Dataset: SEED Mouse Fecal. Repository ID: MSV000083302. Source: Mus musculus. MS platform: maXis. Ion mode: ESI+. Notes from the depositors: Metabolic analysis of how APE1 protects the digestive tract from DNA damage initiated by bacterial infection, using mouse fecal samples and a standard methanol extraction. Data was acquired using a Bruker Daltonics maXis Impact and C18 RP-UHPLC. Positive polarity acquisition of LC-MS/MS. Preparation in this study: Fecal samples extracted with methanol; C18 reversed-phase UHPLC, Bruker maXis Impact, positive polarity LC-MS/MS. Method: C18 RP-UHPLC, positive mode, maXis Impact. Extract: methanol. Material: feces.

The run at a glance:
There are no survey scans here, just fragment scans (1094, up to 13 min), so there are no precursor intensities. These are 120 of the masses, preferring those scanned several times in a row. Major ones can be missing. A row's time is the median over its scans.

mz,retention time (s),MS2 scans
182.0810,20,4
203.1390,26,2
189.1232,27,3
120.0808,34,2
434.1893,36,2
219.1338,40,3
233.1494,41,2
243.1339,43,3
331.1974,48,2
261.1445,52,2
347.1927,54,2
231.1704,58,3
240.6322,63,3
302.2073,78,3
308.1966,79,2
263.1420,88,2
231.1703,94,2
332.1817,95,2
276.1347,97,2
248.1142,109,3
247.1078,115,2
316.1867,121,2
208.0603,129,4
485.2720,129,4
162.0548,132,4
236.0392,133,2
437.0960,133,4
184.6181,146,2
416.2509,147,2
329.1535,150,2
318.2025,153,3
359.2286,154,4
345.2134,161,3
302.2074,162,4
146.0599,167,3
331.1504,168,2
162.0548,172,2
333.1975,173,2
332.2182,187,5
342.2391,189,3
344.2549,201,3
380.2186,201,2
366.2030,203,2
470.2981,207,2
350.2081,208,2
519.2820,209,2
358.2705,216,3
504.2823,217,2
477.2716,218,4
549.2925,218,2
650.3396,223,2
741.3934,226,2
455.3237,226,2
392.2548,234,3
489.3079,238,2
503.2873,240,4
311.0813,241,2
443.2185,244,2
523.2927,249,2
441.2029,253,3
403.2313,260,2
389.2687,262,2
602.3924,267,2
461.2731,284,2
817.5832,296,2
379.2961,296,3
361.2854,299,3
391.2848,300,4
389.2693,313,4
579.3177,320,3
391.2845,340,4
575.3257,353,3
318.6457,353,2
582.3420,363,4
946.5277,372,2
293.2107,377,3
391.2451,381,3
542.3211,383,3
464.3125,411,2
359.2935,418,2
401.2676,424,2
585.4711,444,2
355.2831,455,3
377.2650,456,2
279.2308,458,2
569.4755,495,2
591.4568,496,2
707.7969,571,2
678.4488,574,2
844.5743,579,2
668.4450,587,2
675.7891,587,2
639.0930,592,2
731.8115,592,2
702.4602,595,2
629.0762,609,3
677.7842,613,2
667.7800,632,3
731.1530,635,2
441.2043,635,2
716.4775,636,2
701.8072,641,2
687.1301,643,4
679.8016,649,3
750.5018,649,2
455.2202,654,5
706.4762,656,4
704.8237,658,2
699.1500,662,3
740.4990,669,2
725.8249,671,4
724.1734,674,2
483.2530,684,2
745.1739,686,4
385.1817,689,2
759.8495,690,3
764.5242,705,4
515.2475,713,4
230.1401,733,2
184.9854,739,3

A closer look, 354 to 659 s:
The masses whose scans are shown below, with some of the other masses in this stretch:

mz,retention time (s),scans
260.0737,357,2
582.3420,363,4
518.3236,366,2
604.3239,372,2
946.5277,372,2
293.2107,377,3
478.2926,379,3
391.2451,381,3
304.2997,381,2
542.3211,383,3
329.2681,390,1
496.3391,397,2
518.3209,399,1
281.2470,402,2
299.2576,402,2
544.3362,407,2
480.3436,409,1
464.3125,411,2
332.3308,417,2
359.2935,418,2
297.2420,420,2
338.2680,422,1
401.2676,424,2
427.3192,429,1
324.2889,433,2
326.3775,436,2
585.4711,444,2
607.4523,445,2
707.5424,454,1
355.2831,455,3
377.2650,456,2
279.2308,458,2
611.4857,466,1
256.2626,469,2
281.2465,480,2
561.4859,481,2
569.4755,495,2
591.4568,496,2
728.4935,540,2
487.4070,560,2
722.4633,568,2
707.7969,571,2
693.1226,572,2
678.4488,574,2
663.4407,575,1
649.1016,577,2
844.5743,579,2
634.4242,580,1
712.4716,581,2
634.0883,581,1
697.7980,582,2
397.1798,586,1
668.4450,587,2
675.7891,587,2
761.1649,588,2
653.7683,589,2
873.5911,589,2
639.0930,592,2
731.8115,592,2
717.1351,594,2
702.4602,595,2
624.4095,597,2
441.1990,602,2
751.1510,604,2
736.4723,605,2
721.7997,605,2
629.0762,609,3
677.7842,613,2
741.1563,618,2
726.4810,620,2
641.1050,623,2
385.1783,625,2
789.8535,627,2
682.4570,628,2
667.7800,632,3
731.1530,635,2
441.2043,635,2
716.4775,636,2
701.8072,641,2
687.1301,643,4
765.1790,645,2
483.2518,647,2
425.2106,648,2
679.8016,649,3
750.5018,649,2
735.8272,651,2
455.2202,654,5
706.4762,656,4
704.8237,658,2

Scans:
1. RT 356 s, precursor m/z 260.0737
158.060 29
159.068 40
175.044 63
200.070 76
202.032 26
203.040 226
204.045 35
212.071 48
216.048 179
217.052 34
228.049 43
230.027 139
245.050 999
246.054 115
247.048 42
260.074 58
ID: Composition C14H14NO2S+; not identified further. Estimated probability 1.00.
Peak assignments:
  260.074 precursor
  245.050 C13H11NO2S+•
  230.027 C12H8NO2S+ loss of C2H6
  228.049 C13H10NOS+ loss of CH4O
  216.048 C12H10NOS+ loss of C2H4O
  212.071 C13H10NO2+ loss of CH4S
  203.040 C11H9NOS+•
  200.070 C12H10NO2+ loss of C2H4S

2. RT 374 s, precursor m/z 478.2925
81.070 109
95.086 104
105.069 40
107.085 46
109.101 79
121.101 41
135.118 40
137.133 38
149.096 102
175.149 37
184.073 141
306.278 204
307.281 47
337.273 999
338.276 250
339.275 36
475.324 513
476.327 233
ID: Composition C23H45NO7P+; not identified further. Estimated probability 0.97. Likely class: Glycerophospholipids.
Peak assignments:
  337.273 C21H37O3+ loss of C2H8NO4P
  306.278 C20H36NO+ loss of C3H9O6P
  184.073 C5H15NO4P+
  149.096 C10H13O+
  121.101 C9H13+
  109.101 C8H13+
  107.085 C8H11+
  95.086 C7H11+
  81.070 C6H9+

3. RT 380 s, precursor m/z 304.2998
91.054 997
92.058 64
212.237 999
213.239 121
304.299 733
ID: Benzododecinium, CCCCCCCCCCCC[N+](C)(C)Cc1ccccc1 or a close isomer (C21H38N, [M]+). Estimated probability 0.96.
Peak assignments:
  304.299 precursor
  212.237 C14H30N+ loss of C7H8
  91.054 C7H7+

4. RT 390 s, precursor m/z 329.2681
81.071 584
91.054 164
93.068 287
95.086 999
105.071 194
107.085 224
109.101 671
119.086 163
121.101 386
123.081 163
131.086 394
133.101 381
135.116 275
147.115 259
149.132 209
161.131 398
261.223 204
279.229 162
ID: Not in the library, but it fragments like 8-hydroxy-8-(3-octyloxiran-2-yl)octanoic acid (CCCCCCCCC1OC1C(O)CCCCCCC(=O)O) offset by +14.0157 = +CH2. That gives C19H36O4 ([M+H]+). The scaffold is a hypothesis.
Peak assignments:
  261.223 C18H29O+
  149.132 C11H17+
  135.116 C10H15+
  133.101 C10H13+
  131.086 C10H11+
  123.081 C8H11O+
  121.101 C9H13+
  119.086 C9H11+
  109.101 C8H13+
  107.085 C8H11+
  105.071 C8H9+
  95.086 C7H11+
  91.054 C7H7+
  81.071 C6H9+

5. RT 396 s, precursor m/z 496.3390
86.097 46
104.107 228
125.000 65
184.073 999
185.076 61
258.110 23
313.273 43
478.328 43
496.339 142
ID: [M+H]+ of LPC 16:0, C24H50NO7P (rule-based lipid annotation).
Peak assignments:
  496.339 precursor
  478.328 C24H49NO6P+ loss of H2O
  313.273 C19H37O3+ loss of C5H14NO4P
  184.073 C5H15NO4P+
  125.000 C2H6O4P+
  104.107 C5H14NO+
  86.097 C5H12N+

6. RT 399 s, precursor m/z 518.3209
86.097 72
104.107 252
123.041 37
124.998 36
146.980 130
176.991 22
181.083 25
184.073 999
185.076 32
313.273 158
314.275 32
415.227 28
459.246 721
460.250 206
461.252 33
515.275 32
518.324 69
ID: Comes out with scan 5, and the two masses fit one molecule, C24H50NO7P, as [M+H]+ there and [M+Na]+ here. That would make the ion C24H50NNaO7P+.
Peak assignments:
  518.324 precursor
  459.246 C21H41NaO7P+ loss of C3H9N
  313.273 C19H37O3+
  104.107 C5H14NO+
  86.097 C5H12N+

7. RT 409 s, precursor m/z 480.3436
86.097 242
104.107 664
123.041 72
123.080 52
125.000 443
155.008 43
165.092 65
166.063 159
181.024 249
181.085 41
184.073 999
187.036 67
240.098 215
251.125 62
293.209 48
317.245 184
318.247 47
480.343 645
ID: Likely formula C24H50NO6P ([M+H]+, ion C24H51NO6P+). Estimated probability 0.95. Likely class: Glycerophospholipids.
Peak assignments:
  480.343 precursor
  240.098 C8H19NO5P+
  187.036 C4H12O6P+
  184.073 C5H15NO4P+
  181.085 C10H13O3+
  166.063 C5H13NO3P+
  165.092 C10H13O2+
  125.000 C2H6O4P+
  123.080 C8H11O+
  104.107 C5H14NO+
  86.097 C5H12N+

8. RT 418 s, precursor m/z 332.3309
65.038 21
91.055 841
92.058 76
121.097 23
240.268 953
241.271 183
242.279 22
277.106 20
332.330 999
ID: Benzyl-dimethyl-tetradecylammonium, CCCCCCCCCCCCCC[N+](C)(C)Cc1ccccc1 or a close isomer (C23H42N, [M]+). Estimated probability 0.96. Likely class: Benzene and substituted derivatives.
Peak assignments:
  332.330 precursor
  240.268 C16H34N+ loss of C7H8
  91.055 C7H7+

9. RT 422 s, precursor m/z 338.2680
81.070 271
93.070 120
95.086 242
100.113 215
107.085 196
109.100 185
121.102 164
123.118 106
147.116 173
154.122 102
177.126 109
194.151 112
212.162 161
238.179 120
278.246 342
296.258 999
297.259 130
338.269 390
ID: Composition C20H36NO3+; not identified further. Estimated probability 0.98.
Peak assignments:
  338.269 precursor
  296.258 C18H34NO2+ loss of C2H2O
  278.246 C18H32NO+ loss of C2H4O2
  238.179 C14H24NO2+ loss of C6H12O
  177.126 C12H17O+ loss of C8H19NO2
  154.122 C9H16NO+ loss of C11H20O2
  147.116 C11H15+ loss of C9H21NO3
  121.102 C9H13+
  107.085 C8H11+
  100.113 C6H14N+
  95.086 C7H11+
  93.070 C7H9+
  81.070 C6H9+

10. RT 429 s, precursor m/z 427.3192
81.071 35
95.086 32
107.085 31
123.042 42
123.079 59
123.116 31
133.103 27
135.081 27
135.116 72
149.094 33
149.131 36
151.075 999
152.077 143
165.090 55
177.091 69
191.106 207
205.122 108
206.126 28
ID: Tentative composition C28H43O3+. Estimated probability 0.82. Likely class: Prenol lipids.
Peak assignments:
  205.122 C13H17O2+
  191.106 C12H15O2+
  177.091 C11H13O2+
  165.090 C10H13O2+
  151.075 C9H11O2+
  135.116 C10H15+
Ranked candidates for C28H42O3 [M+H]+:
  0.29 13'-Hydroxy-gamma-tocotrienol, CC(=CCCC(C)=CCCC(C)=CCCC1(C)CCc2cc(O)c(C)c(C)c2O1)CO
  0.71 none of these

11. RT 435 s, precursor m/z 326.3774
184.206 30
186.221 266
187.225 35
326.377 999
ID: Didecyl-dimethylammonium, CCCCCCCCCC[N+](C)(C)CCCCCCCCCC or a close isomer (C22H48N, [M]+). Estimated probability 0.96. Likely class: Organonitrogen compounds.
Peak assignments:
  326.377 precursor
  186.221 C12H28N+ loss of C10H20
  184.206 C12H26N+ loss of C10H22

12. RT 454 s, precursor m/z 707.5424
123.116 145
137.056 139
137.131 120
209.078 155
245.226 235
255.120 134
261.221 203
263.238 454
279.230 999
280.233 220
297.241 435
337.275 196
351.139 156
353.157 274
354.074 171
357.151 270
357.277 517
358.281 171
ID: Formula: undetermined. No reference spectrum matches.

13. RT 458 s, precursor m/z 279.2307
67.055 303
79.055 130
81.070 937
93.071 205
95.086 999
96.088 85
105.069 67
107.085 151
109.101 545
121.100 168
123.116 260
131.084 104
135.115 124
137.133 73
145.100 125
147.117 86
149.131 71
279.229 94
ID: Probably FA 18:3, C18H30O2, as [M+H]+. Estimated probability 0.82.
Peak assignments:
  279.229 precursor
  147.117 C11H15+ loss of C7H16O2
  145.100 C11H13+
  137.133 C10H17+ loss of C8H14O2
  123.116 C9H15+ loss of C9H16O2
  121.100 C9H13+ loss of C9H18O2
  109.101 C8H13+ loss of C10H18O2
  107.085 C8H11+ loss of C10H20O2
  105.069 C8H9+ loss of C10H22O2
  95.086 C7H11+ loss of C11H20O2
  93.071 C7H9+ loss of C11H22O2
  81.070 C6H9+ loss of C12H22O2
  79.055 C6H7+
  67.055 C5H7+

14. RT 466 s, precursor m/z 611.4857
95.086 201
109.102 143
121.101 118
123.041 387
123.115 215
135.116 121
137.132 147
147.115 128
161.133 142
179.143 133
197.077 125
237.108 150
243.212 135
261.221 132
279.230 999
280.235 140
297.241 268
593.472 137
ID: Fragments with one fitting formula: 161.133 C12H17+, 135.116 C10H15+, 121.101 C9H13+, 109.102 C8H13+, 95.086 C7H11+. Tentative formulas, best first: C34H68NaO7+ 0.26. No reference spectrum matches.

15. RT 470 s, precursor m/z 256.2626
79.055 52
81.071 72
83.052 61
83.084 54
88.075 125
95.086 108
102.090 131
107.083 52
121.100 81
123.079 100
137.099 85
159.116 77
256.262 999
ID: Likely formula C16H33NO ([M+H]+, ion C16H34NO+).

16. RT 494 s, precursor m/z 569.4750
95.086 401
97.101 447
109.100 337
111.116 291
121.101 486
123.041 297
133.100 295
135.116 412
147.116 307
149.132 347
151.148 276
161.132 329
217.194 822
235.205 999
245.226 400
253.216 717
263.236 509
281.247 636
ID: Tentative formulas, best first: C34H65O6+ 0.53. If right, neutral C34H64O6, [M+H]+. Under C34H65O6+: peaks explained: 281.247 C18H33O2+, 263.236 C18H31O+, 253.216 C16H29O2+, 245.226 C18H29+, 235.205 C16H27O+, 217.194 C16H25+, 161.132 C12H17+, 151.148 C11H19+, 149.132 C11H17+, 147.116 C11H15+, 135.116 C10H15+, 121.101 C9H13+, 111.116 C8H15+, 109.100 C8H13+, 97.101 C7H13+, 95.086 C7H11+. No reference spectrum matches.

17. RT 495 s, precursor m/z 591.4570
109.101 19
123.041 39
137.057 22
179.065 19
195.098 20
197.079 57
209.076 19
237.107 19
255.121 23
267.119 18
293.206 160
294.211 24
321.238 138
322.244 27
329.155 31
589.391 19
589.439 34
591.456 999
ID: Tentative composition C34H64NaO6+. This scan alone may not settle the call.

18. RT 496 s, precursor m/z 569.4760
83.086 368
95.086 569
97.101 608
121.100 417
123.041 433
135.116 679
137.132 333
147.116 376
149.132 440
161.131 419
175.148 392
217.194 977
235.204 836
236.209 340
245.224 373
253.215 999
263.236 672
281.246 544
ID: Tentative composition C34H65O6+. This ion alone may not settle the call. Estimated probability 0.70.
Peak assignments:
  281.246 C18H33O2+
  263.236 C18H31O+
  253.215 C16H29O2+
  217.194 C16H25+
  175.148 C13H19+
  161.131 C12H17+
  149.132 C11H17+
  147.116 C11H15+
  137.132 C10H17+
  135.116 C10H15+
  121.100 C9H13+
  97.101 C7H13+
  95.086 C7H11+
  83.086 C6H11+

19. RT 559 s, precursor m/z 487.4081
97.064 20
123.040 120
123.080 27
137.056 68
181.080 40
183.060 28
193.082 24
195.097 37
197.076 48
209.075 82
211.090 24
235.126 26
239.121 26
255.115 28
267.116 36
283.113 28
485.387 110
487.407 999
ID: Formula: undetermined. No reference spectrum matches.

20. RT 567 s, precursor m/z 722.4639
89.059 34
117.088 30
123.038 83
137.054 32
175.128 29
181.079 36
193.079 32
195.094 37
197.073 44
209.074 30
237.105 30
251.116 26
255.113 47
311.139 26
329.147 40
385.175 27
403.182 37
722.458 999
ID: Fragments with one fitting formula: 89.059 C4H9O2+. Commonly read as 89.059 (polyethylene glycol unit), though other structures fit. Formula: undetermined. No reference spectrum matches.

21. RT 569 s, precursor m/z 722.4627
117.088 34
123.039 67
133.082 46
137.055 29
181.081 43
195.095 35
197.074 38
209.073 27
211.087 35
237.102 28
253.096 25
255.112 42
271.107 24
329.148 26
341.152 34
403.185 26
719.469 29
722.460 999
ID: Formula: undetermined. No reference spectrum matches.

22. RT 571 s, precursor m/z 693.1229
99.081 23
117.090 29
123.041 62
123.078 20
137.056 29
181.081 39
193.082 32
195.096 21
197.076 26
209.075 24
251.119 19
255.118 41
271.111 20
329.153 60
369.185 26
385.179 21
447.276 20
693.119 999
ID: Fragments with one fitting formula: 99.081 C6H11O+. Formula: undetermined. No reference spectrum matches.

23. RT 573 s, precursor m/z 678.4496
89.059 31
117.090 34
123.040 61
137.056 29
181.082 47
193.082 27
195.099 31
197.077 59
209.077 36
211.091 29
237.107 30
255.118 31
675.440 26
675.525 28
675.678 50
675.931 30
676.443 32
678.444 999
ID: Fragments with one fitting formula: 89.059 C4H9O2+. Commonly read as 89.059 (polyethylene glycol unit), though other structures fit. Formula: undetermined. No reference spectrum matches.

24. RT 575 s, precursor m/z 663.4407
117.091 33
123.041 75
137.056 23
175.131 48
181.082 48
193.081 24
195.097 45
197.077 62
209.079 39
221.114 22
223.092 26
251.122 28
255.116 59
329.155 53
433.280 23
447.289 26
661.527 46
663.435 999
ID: Formula: undetermined. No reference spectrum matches.

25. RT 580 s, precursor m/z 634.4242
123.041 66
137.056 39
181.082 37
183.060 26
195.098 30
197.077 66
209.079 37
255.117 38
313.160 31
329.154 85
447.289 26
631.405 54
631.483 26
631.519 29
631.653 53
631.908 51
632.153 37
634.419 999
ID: Formula: undetermined. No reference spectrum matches.

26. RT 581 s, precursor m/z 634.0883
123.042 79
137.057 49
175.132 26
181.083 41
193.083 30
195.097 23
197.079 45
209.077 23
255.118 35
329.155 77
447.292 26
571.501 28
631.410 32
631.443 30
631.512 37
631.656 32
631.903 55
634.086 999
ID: Formula: undetermined. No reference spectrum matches.

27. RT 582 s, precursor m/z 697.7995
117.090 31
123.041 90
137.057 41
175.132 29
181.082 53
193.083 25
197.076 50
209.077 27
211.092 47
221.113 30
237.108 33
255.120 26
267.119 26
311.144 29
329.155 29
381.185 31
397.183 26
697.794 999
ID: Formula: undetermined. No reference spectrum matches.

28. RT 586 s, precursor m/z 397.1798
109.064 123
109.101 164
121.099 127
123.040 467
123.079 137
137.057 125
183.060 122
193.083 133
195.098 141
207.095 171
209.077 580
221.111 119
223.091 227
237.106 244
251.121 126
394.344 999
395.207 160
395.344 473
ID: Neutral losses: C6H10O4 to 251.121. Fragments with one fitting formula: 109.101 C8H13+. Formula: undetermined. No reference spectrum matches.

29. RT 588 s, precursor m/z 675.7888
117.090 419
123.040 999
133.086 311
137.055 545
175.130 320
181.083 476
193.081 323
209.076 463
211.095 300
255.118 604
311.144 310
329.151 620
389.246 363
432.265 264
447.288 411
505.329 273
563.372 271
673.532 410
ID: Formula: undetermined. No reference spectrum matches.

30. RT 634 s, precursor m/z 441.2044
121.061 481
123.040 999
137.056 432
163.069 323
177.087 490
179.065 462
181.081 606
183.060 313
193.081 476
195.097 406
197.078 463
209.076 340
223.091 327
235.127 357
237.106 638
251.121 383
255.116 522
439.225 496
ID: Tentative formulas, best first: C21H33N2O6S+ 0.14. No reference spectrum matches.

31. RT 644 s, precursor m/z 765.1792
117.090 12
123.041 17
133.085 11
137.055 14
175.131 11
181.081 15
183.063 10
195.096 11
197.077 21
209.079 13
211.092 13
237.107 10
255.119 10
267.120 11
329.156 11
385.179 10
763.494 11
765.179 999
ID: Tentative composition C32H38NaO20+. This scan alone may not settle the call.

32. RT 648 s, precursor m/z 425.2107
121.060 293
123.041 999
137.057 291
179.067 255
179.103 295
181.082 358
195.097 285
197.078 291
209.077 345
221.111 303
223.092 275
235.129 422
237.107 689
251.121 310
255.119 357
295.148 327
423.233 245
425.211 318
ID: Formula: undetermined. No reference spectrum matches. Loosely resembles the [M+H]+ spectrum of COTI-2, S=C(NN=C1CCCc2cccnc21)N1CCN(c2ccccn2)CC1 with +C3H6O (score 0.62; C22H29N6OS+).

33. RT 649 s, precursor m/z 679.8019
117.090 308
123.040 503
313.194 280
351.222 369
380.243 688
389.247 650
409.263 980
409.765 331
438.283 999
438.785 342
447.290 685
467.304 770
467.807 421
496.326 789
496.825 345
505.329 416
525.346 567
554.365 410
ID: Formula: undetermined. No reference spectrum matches.

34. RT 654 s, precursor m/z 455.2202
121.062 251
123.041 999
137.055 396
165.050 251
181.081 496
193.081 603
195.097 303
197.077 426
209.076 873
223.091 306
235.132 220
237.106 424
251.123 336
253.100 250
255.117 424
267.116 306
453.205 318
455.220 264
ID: Tentative formulas, best first: C22H35N2O6S+ 0.17. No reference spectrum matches.

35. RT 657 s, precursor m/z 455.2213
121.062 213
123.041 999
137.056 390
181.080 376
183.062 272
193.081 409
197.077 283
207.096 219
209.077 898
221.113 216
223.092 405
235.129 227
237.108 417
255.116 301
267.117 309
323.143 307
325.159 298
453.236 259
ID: Tentative formulas, best first: C22H35N2O6S+ 0.16. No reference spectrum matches.

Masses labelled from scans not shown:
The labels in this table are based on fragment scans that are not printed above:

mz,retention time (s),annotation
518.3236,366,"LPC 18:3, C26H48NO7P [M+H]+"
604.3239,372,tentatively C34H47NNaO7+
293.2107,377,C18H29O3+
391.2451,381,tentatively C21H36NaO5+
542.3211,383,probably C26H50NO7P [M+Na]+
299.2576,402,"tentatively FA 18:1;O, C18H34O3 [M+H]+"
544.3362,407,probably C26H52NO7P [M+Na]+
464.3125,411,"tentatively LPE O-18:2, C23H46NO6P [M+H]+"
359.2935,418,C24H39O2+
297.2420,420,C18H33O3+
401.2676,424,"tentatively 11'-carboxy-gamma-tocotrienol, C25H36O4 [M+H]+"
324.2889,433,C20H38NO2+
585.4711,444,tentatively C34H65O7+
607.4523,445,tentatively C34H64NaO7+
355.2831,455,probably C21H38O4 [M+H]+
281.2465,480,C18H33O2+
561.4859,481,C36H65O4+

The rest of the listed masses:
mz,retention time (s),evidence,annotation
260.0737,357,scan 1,C14H14NO2S+
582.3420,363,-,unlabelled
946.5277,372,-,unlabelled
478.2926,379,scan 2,C23H45NO7P+
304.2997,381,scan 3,"Benzododecinium or an isomer, C21H38N [M]+, usually a lab contaminant"
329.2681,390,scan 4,probably C19H36O4 [M+H]+
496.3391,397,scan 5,"LPC 16:0, C24H50NO7P [M+H]+"
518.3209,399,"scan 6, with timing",probably [M+Na]+ of the molecule that gives 496.3391 (LPC 16:0)
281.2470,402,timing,probably [M+H-H2O]+ of the molecule that gives 299.2576 (tentatively FA 18:1;O)
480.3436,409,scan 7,probably C24H50NO6P [M+H]+
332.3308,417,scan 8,"Benzyl-dimethyl-tetradecylammonium or an isomer, C23H42N [M]+, usually a lab contaminant"
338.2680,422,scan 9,C20H36NO3+
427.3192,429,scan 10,tentatively C28H43O3+
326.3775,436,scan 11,"Didecyl-dimethylammonium or an isomer, C22H48N [M]+, usually a lab contaminant"
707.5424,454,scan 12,unlabelled
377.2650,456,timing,probably [M+Na]+ of the molecule that gives 355.2831 (C21H38O4)
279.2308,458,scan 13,"likely FA 18:3, C18H30O2 [M+H]+"
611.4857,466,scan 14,unlabelled
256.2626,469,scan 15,probably C16H33NO [M+H]+
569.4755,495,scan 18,tentatively C34H65O6+
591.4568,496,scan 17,tentatively C34H64NaO6+
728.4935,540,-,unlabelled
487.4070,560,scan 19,unlabelled
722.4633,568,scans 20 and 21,unlabelled
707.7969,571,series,"likely an ethoxylated polymer, in a series with steps of C2H4O"
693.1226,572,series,"likely an ethoxylated polymer, in a series with steps of C2H4O"
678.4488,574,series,"likely an ethoxylated polymer, in a series with steps of C2H4O"
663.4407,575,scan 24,unlabelled
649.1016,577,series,"likely an ethoxylated polymer, in a series with steps of C2H4O"
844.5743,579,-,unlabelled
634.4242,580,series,"likely an ethoxylated polymer, in a series with steps of C2H4O"
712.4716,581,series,"likely an ethoxylated polymer, in a series with steps of C2H4O"
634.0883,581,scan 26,unlabelled
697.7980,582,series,"likely an ethoxylated polymer, in a series with steps of C2H4O"
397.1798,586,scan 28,unlabelled
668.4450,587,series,"likely an ethoxylated polymer, in a series with steps of C2H4O"
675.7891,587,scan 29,unlabelled
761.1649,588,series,"likely an ethoxylated polymer, in a series with steps of C2H4O"
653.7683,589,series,"likely an ethoxylated polymer, in a series with steps of C2H4O"
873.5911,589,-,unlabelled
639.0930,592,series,"likely an ethoxylated polymer, in a series with steps of C2H4O"
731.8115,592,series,"likely an ethoxylated polymer, in a series with steps of C2H4O"
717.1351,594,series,"likely an ethoxylated polymer, in a series with steps of C2H4O"
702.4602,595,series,"likely an ethoxylated polymer, in a series with steps of C2H4O"
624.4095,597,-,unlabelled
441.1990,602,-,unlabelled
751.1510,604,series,"likely an ethoxylated polymer, in a series with steps of C2H4O"
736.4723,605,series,"likely an ethoxylated polymer, in a series with steps of C2H4O"
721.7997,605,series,"likely an ethoxylated polymer, in a series with steps of C2H4O"
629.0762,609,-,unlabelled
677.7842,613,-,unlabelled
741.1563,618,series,"likely an ethoxylated polymer, in a series with steps of C2H4O"
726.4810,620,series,"likely an ethoxylated polymer, in a series with steps of C2H4O"
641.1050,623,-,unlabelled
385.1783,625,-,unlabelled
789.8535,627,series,"likely an ethoxylated polymer, in a series with steps of C2H4O"
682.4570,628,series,"likely an ethoxylated polymer, in a series with steps of C2H4O"
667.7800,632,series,"likely an ethoxylated polymer, in a series with steps of C2H4O"
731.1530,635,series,"likely an ethoxylated polymer, in a series with steps of C2H4O"
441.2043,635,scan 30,unlabelled
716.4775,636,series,"likely an ethoxylated polymer, in a series with steps of C2H4O"
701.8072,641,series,"likely an ethoxylated polymer, in a series with steps of C2H4O"
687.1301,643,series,"likely an ethoxylated polymer, in a series with steps of C2H4O"
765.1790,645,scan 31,"tentatively C32H38NaO20+, in a PEG-type series, so probably a contaminant"
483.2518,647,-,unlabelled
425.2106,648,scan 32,unlabelled
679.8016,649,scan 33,unlabelled
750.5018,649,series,"likely an ethoxylated polymer, in a series with steps of C2H4O"
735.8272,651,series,"likely an ethoxylated polymer, in a series with steps of C2H4O"
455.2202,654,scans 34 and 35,unlabelled
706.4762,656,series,"likely an ethoxylated polymer, in a series with steps of C2H4O"
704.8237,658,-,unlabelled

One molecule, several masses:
- At 397 s, 2 masses probably come from one molecule, LPC 16:0 (C24H50NO7P): 496.3391 [M+H]+ and 518.3209 [M+Na]+.
- At 402 s, 2 masses probably come from one molecule, tentatively FA 18:1;O (C18H34O3): 299.2576 [M+H]+ and 281.2470 [M+H-H2O]+.
- At 455 s, 2 masses probably come from one molecule, C21H38O4: 355.2831 [M+H]+ and 377.2650 [M+Na]+.